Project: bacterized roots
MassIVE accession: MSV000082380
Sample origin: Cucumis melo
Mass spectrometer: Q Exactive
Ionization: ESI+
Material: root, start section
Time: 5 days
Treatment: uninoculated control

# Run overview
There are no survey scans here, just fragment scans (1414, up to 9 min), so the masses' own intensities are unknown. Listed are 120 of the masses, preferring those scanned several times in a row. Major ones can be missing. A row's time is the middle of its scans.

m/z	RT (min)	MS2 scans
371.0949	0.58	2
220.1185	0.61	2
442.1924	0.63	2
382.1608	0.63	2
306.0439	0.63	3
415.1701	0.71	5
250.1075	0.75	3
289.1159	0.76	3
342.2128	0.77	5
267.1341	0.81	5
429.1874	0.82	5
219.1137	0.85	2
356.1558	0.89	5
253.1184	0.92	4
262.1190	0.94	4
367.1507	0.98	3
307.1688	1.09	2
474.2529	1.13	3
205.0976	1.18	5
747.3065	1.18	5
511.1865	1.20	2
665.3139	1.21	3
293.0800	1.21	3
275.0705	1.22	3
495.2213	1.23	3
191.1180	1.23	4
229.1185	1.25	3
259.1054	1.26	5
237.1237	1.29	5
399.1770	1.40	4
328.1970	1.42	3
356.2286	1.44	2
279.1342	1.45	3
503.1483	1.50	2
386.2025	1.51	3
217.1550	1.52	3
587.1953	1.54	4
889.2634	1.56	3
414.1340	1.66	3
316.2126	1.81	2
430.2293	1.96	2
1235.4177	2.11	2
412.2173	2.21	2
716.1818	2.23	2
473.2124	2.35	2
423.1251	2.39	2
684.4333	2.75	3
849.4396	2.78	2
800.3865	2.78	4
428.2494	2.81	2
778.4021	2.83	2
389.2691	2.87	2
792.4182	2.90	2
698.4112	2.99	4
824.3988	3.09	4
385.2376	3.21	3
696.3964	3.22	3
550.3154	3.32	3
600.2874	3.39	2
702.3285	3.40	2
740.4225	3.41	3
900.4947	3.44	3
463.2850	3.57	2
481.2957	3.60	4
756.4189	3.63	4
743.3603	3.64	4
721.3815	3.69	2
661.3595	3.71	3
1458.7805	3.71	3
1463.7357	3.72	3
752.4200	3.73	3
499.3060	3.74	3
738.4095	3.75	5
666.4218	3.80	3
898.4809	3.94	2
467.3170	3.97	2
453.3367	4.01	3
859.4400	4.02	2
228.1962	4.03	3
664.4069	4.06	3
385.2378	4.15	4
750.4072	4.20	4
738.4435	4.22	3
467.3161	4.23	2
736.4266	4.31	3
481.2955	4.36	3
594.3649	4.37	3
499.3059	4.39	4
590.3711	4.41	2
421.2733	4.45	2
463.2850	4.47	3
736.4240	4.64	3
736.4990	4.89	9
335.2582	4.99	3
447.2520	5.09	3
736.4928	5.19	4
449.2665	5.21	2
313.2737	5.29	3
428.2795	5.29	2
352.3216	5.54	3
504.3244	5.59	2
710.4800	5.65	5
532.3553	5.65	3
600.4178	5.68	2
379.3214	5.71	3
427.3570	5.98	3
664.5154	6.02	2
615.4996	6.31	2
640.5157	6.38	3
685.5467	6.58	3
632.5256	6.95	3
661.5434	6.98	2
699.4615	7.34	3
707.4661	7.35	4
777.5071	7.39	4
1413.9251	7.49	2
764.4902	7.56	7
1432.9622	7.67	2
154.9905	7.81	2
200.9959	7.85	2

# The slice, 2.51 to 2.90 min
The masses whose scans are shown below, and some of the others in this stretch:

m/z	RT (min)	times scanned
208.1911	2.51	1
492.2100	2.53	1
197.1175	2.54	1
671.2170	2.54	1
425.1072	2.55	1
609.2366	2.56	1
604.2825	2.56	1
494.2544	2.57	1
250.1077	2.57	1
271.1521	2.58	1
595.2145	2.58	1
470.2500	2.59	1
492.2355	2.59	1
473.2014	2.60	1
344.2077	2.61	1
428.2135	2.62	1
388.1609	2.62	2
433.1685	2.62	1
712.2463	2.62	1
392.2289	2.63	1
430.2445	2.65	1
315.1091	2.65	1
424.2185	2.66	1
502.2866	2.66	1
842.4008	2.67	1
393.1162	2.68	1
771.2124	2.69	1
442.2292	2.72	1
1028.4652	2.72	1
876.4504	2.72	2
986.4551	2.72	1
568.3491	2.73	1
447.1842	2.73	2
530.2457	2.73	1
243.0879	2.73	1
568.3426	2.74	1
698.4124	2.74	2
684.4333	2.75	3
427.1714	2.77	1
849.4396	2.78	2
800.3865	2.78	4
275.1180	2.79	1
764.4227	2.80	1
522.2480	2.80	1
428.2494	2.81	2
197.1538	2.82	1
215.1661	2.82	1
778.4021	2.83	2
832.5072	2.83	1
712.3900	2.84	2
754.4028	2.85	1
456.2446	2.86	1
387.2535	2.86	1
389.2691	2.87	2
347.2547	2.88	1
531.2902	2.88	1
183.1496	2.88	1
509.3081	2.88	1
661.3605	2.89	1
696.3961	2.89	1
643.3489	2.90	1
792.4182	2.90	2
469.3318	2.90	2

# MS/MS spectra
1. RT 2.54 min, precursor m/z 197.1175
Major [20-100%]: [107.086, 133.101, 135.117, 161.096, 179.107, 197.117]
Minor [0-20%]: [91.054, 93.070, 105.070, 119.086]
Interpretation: Putatively Loliolide (C11H16O3, [M+H]+): CC1(C)CC(O)CC2(C)OC(=O)C=C12

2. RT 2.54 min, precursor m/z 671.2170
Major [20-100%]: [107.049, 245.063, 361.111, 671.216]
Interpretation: Ion C28H40NaO17+, likely [M+Na]+ of C28H40O17; structure open.

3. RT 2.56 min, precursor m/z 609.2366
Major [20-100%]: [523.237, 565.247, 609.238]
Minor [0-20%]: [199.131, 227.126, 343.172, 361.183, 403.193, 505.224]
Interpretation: Ion C24H42NaO16+, likely [M+Na]+ of C24H42O16; structure open.

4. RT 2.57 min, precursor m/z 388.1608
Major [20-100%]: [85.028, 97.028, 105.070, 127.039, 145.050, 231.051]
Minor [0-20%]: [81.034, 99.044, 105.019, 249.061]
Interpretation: Ion C17H26NO9+, likely [M+NH4]+ of C17H22O9; structure open.
Ranked candidates for C17H22O9 [M+NH4]+:
  CC(OC1OC(COC(=O)CC(=O)O)C(O)C(O)C1O)c1ccccc1 (in silico), p=0.19
  O=C(O)CC(=O)OCC1OC(OCCc2ccccc2)C(O)C(O)C1O (in silico), p=0.03
  not listed, p=0.78

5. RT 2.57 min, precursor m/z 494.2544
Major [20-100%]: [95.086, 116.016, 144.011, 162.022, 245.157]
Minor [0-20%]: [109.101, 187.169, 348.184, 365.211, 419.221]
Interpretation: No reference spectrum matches. No formula scored well. Precursor loses C2H5NO2 to 419.221, C5H7NO3 to 365.211. Low-mass fragments fit 109.101 C8H13+, 95.086 C7H11+.

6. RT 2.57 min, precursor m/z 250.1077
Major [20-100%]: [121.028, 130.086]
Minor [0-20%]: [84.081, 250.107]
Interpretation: Ion C13H16NO4+, likely [M+H]+ of C13H15NO4; structure open.
Ranked candidates for C13H15NO4 [M+H]+:
  1-(4-hydroxybenzoyl)piperidine-2-carboxylic acid, O=C(O)C1CCCCN1C(=O)c1ccc(O)cc1, p=0.12
  1-(4-hydroxybenzoyl)-2-methylpyrrolidine-2-carboxylic acid, CC1(C(=O)O)CCCN1C(=O)c1ccc(O)cc1, p=0.05
  not listed, p=0.83

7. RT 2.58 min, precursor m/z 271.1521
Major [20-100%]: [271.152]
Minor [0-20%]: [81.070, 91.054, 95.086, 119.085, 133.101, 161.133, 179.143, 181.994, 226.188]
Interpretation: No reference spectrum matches. Candidate ion formulas, none certain: C18H23S+, score 0.50. Low-mass fragments fit 161.133 C12H17+, 133.101 C10H13+, 119.085 C9H11+, 95.086 C7H11+, 81.070 C6H9+.

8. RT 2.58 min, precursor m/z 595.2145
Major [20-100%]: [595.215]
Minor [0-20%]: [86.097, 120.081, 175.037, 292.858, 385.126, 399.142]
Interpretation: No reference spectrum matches. No formula scored well. Low-mass fragments fit 120.081 C8H10N+, 86.097 C5H12N+.

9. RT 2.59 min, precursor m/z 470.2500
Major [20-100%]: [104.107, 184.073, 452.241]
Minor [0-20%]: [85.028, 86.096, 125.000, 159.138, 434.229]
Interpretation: Level 3: related to LPC 10:0, with +C2H2O2 (+58.0055 Da). Likely C20H40NO9P, observed as [M+H]+. The link is tentative.

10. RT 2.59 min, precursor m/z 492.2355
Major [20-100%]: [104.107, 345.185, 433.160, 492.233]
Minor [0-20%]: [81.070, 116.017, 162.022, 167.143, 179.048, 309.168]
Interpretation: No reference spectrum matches. No formula scored well. Low-mass fragments fit 167.143 C11H19O+, 104.107 C5H14NO+, 81.070 C6H9+.

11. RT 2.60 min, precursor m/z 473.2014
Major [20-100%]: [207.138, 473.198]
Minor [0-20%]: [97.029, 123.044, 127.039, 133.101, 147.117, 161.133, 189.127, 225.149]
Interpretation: The ion is C22H33O11+.

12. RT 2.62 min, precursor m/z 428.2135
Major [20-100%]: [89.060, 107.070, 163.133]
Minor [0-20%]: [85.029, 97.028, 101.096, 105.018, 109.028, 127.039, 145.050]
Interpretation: Ion C17H34NO11+, likely [M+NH4]+ of C17H30O11; structure open.
Ranked candidates for C17H30O11 [M+NH4]+:
  CCCCOCCOCCOC1OC(COC(=O)CC(=O)O)C(O)C(O)C1O (in silico), p=0.22
  not listed, p=0.78

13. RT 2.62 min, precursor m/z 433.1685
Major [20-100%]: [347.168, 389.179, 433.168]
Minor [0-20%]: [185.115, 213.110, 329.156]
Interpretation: Appears at about the same time as scan 12, and together they fit one molecule, C17H30O11, as [M+NH4]+ there and [M+Na]+ here. So this ion is probably C17H30NaO11+.

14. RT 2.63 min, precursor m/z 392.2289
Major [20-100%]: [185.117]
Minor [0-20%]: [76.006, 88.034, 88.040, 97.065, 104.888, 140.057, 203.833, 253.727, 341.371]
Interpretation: Best ion formula, uncertain: C18H34NO8+. Another ion of the same compound would help confirm this.

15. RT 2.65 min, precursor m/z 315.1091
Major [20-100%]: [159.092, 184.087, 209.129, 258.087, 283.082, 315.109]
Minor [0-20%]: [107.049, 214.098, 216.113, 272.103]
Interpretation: Ion C15H15N4O4+, likely [M+H]+ of C15H14N4O4; structure open.

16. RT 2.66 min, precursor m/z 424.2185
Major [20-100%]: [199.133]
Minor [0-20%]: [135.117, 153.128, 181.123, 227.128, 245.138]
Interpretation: Ion C18H34NO10+, likely [M+NH4]+ of C18H30O10; structure open.

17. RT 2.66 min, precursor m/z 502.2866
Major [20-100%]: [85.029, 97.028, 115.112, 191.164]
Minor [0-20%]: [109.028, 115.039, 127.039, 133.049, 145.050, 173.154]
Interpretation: Ion C21H44NO12+, likely [M+NH4]+ of C21H40O12; structure open.

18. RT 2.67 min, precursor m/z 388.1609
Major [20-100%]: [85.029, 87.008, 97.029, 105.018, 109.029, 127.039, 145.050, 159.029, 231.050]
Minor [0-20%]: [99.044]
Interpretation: Ion C17H26NO9+, likely [M+NH4]+ of C17H22O9; structure open.
Ranked candidates for C17H22O9 [M+NH4]+:
  O=C(O)CC(=O)OCC1OC(OCCc2ccccc2)C(O)C(O)C1O (in silico), p=0.15
  not listed, p=0.85

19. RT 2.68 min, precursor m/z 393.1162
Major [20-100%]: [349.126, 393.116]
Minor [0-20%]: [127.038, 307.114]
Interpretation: Appears at about the same time as scan 4, and the two masses fit one molecule, C17H22O9, as [M+NH4]+ there and [M+Na]+ here. That would make the ion C17H22NaO9+.

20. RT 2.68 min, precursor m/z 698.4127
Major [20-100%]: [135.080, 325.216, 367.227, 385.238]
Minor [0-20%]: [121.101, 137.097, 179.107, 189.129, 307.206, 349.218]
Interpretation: Ion C36H60NO12+, likely [M+NH4]+ of C36H56O12; structure open.
Ranked candidates for C36H56O12 [M+NH4]+:
  CC(C)(O)C=CC(O)C(C)(O)C1C(O)CC2(C)C3CC=C4C(CC(OC5OC(CO)C(O)C(O)C5O)C(=O)C4(C)C)C3(C)C(=O)CC12C (in silico), p=0.11
  not listed, p=0.89

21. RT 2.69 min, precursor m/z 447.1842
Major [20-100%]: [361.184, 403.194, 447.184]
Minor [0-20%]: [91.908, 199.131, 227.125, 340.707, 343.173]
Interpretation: Ion C18H32NaO11+, likely [M+Na]+ of C18H32O11; structure open.

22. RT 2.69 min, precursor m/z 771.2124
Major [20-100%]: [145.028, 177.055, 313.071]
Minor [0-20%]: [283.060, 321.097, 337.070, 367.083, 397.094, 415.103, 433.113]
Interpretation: The ion is C37H39O18+.

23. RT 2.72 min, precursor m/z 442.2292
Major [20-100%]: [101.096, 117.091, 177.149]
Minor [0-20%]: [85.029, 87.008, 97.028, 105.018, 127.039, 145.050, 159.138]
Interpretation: Elutes with scan 21, and together they fit one molecule, C18H32O11, as [M+Na]+ there and [M+NH4]+ here. So this ion is probably C18H36NO11+.

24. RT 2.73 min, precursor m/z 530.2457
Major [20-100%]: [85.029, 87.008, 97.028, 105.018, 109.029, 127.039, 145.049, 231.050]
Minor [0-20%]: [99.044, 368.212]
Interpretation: Ion C21H40NO14+, likely [M+NH4]+ of C21H36O14; structure open.

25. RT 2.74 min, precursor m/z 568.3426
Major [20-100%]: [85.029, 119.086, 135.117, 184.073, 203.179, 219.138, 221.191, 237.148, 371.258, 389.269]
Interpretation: [M+H]+ of LPC 22:6, C30H50NO7P (rule-based lipid annotation). The chain is known only by its carbons and double bonds.

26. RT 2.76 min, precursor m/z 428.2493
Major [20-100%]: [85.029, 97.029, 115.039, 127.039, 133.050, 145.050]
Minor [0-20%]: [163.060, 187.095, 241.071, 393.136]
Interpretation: Ion C18H38NO10+, likely [M+NH4]+ of C18H34O10; structure open.

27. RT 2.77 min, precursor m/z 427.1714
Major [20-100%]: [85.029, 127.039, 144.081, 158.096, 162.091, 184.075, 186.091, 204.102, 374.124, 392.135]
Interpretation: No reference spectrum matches. Candidate ion formulas, none certain: C19H27N2O9+, score 0.70. The first would be C19H26N2O9 as [M+H]+. Precursor loses H2O + NH3 to 392.135. Low-mass fragments fit 158.096 C11H12N+, 144.081 C10H10N+, 127.039 C6H7O3+, 85.029 C4H5O2+.

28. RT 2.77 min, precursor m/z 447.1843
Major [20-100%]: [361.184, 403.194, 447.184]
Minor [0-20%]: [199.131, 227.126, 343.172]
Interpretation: Ion C18H32NaO11+, likely [M+Na]+ of C18H32O11; structure open.

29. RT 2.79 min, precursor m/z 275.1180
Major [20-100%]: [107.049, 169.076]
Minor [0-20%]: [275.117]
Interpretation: Best ion formula, uncertain: C18H15N2O+.
Ranked candidates for C18H14N2O [M+H]+:
  4-[(2-hydroxyphenyl)methylamino]naphthalene-1-carbonitrile, N#Cc1ccc(NCc2ccccc2O)c2ccccc12, p=0.09
  Oc1ccc(Cn2cnc3cc4ccccc4cc32)cc1 (in silico), p=0.03
  not listed, p=0.88

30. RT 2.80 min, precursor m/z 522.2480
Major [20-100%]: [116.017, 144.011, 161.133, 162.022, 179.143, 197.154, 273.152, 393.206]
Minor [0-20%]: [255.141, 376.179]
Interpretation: Ion C22H40N3O9S+, likely [M+H]+ of C22H39N3O9S; structure open.
Ranked candidates for C22H39N3O9S [M+H]+:
  NC(CCC(=O)NC(CSC(CCCCCCCCCO)CC(=O)O)C(=O)NCC(=O)O)C(=O)O (in silico), p=0.17
  not listed, p=0.83

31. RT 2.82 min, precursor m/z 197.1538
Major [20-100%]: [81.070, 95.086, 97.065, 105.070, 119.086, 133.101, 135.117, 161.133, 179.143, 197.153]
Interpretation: Level 3: related to the [M+H-H2O]+ ion of 3-hydroxylauric acid, CCCCCCCCCC(O)CC(=O)O, with -H2 (-2.0157 Da). Ion formula C12H21O2+.

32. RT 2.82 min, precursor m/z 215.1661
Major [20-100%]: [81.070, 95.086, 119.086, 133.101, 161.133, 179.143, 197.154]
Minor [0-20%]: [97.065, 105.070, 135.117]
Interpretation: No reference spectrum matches. No formula scored well. Low-mass fragments fit 161.133 C12H17+, 97.065 C6H9O+, 95.086 C7H11+, 81.070 C6H9+.

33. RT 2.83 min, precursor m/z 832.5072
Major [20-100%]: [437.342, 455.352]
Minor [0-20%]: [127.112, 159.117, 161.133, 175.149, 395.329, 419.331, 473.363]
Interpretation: Ion C42H74NO15+, likely [M+NH4]+ of C42H70O15; structure open.

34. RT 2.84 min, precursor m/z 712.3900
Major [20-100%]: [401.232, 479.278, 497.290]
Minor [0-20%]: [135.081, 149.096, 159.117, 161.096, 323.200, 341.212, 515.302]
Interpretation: Ion C36H58NO13+, likely [M+NH4]+ of C36H54O13; structure open.

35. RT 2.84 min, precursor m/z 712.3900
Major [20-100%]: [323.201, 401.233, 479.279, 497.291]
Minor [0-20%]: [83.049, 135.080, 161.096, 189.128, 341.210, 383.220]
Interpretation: Ion C36H58NO13+, likely [M+NH4]+ of C36H54O13; structure open.

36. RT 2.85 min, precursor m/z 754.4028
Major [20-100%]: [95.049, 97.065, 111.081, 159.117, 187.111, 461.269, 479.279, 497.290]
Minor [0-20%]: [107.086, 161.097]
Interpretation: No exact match. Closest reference: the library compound, CC(=O)OC(C)(C)C=CC(=O)C(C)(O)C1C(O)CC2(C)C3CC=C4C(C=C(OC5OC(CO)C(O)C(O)C5O)C(=O)C4(C)C)C3(C)C(=O)CC12C ([M+NH4]+ 736.3903), shifted by +18.0106 (+H2O). Ion formula C38H60NO14+. Treat the relationship as a lead only.

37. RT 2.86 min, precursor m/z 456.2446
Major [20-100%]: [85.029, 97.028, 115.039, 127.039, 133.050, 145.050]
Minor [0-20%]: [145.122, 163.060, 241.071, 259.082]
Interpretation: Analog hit: 3-Hexenylvicianoside | CCC=CCCOC1OC(COC2OCC(O)C(O)C2O)C(O)C(O)C1O | [M+NH4]+ | delta +44.0262 | +C2H4O. Ion C19H38NO11+, neutral C19H34O11. The scaffold is a hypothesis.

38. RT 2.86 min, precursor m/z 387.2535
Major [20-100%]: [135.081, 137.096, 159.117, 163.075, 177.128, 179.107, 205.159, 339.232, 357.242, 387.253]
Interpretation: The ion is C24H35O4+.

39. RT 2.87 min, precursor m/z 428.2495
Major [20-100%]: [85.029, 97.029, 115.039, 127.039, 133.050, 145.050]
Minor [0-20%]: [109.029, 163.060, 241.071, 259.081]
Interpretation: Ion C18H38NO10+, likely [M+NH4]+ of C18H34O10; structure open.

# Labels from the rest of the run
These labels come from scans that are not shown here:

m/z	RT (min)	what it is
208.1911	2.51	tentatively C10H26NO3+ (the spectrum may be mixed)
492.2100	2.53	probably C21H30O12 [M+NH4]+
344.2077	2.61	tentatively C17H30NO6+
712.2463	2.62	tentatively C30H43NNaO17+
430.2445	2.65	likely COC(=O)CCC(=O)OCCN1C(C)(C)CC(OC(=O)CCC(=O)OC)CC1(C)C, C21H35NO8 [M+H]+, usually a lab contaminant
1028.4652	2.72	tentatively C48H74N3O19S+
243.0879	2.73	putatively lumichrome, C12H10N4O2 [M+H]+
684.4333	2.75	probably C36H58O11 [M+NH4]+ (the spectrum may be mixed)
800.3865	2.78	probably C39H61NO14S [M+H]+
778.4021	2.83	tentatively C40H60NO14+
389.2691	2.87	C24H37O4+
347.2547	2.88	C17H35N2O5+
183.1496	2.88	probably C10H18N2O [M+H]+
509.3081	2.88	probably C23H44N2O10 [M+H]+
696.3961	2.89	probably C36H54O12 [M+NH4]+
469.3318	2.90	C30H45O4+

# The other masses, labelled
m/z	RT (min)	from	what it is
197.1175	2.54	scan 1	putatively Loliolide, C11H16O3 [M+H]+
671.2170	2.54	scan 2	probably C28H40O17 [M+Na]+
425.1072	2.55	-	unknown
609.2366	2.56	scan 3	probably C24H42O16 [M+Na]+
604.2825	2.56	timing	probably [M+NH4]+ of the molecule that gives 609.2366 (C24H42O16)
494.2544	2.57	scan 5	unknown
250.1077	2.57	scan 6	probably C13H15NO4 [M+H]+
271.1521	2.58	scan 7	unknown
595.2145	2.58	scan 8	unknown
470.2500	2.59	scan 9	probably C20H40NO9P [M+H]+
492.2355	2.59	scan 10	unknown
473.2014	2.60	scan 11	C22H33O11+
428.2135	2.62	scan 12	probably C17H30O11 [M+NH4]+
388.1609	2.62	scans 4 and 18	probably C17H22O9 [M+NH4]+
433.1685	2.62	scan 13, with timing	probably [M+Na]+ of the molecule that gives 428.2135 (C17H30O11)
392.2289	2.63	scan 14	tentatively C18H34NO8+
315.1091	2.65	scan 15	probably C15H14N4O4 [M+H]+
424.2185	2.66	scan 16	probably C18H30O10 [M+NH4]+
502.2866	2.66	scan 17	probably C21H40O12 [M+NH4]+
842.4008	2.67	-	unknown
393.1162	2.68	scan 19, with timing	probably [M+Na]+ of the molecule that gives 388.1609 (C17H22O9)
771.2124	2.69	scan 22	C37H39O18+
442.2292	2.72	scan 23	probably C18H32O11 [M+NH4]+
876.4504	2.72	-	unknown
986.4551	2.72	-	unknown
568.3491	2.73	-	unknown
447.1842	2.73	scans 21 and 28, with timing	probably [M+Na]+ of the molecule that gives 442.2292 (C18H32O11)
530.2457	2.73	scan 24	probably C21H36O14 [M+NH4]+
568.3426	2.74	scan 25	LPC 22:6, C30H50NO7P [M+H]+
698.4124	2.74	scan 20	probably C36H56O12 [M+NH4]+
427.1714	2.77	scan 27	unknown
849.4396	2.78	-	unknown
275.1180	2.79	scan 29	tentatively C18H15N2O+
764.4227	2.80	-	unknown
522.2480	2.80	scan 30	probably C22H39N3O9S [M+H]+
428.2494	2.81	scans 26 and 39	probably C18H34O10 [M+NH4]+
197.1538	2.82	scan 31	C12H21O2+
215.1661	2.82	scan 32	unknown
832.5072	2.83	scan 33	probably C42H70O15 [M+NH4]+
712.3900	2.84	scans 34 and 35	probably C36H54O13 [M+NH4]+
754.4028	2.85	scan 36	C38H60NO14+
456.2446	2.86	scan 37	probably C19H34O11 [M+NH4]+
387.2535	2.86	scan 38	C24H35O4+
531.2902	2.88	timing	probably [M+Na]+ of the molecule that gives 509.3081 (C23H44N2O10)
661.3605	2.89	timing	probably [M+H-H2O]+ of the molecule that gives 696.3961 (C36H54O12)
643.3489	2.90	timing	probably [M+H-2H2O]+ of the molecule that gives 696.3961 (C36H54O12)
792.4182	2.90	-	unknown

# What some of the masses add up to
- At 2.56 min, 2 masses probably come from one molecule, C24H42O16: 609.2366 [M+Na]+ and 604.2825 [M+NH4]+.
- At 2.62 min, 2 masses probably come from one molecule, C17H30O11: 428.2135 [M+NH4]+ and 433.1685 [M+Na]+.
- At 2.62 min, 2 masses probably come from one molecule, C17H22O9: 388.1609 [M+NH4]+ and 393.1162 [M+Na]+.
- At 2.72 min, 2 masses probably come from one molecule, C18H32O11: 442.2292 [M+NH4]+ and 447.1842 [M+Na]+.
- At 2.88 min, 2 masses probably come from one molecule, C23H44N2O10: 509.3081 [M+H]+ and 531.2902 [M+Na]+.
- At 2.89 min, 3 masses probably come from one molecule, C36H54O12: 696.3961 [M+NH4]+, 661.3605 [M+H-H2O]+ and 643.3489 [M+H-2H2O]+.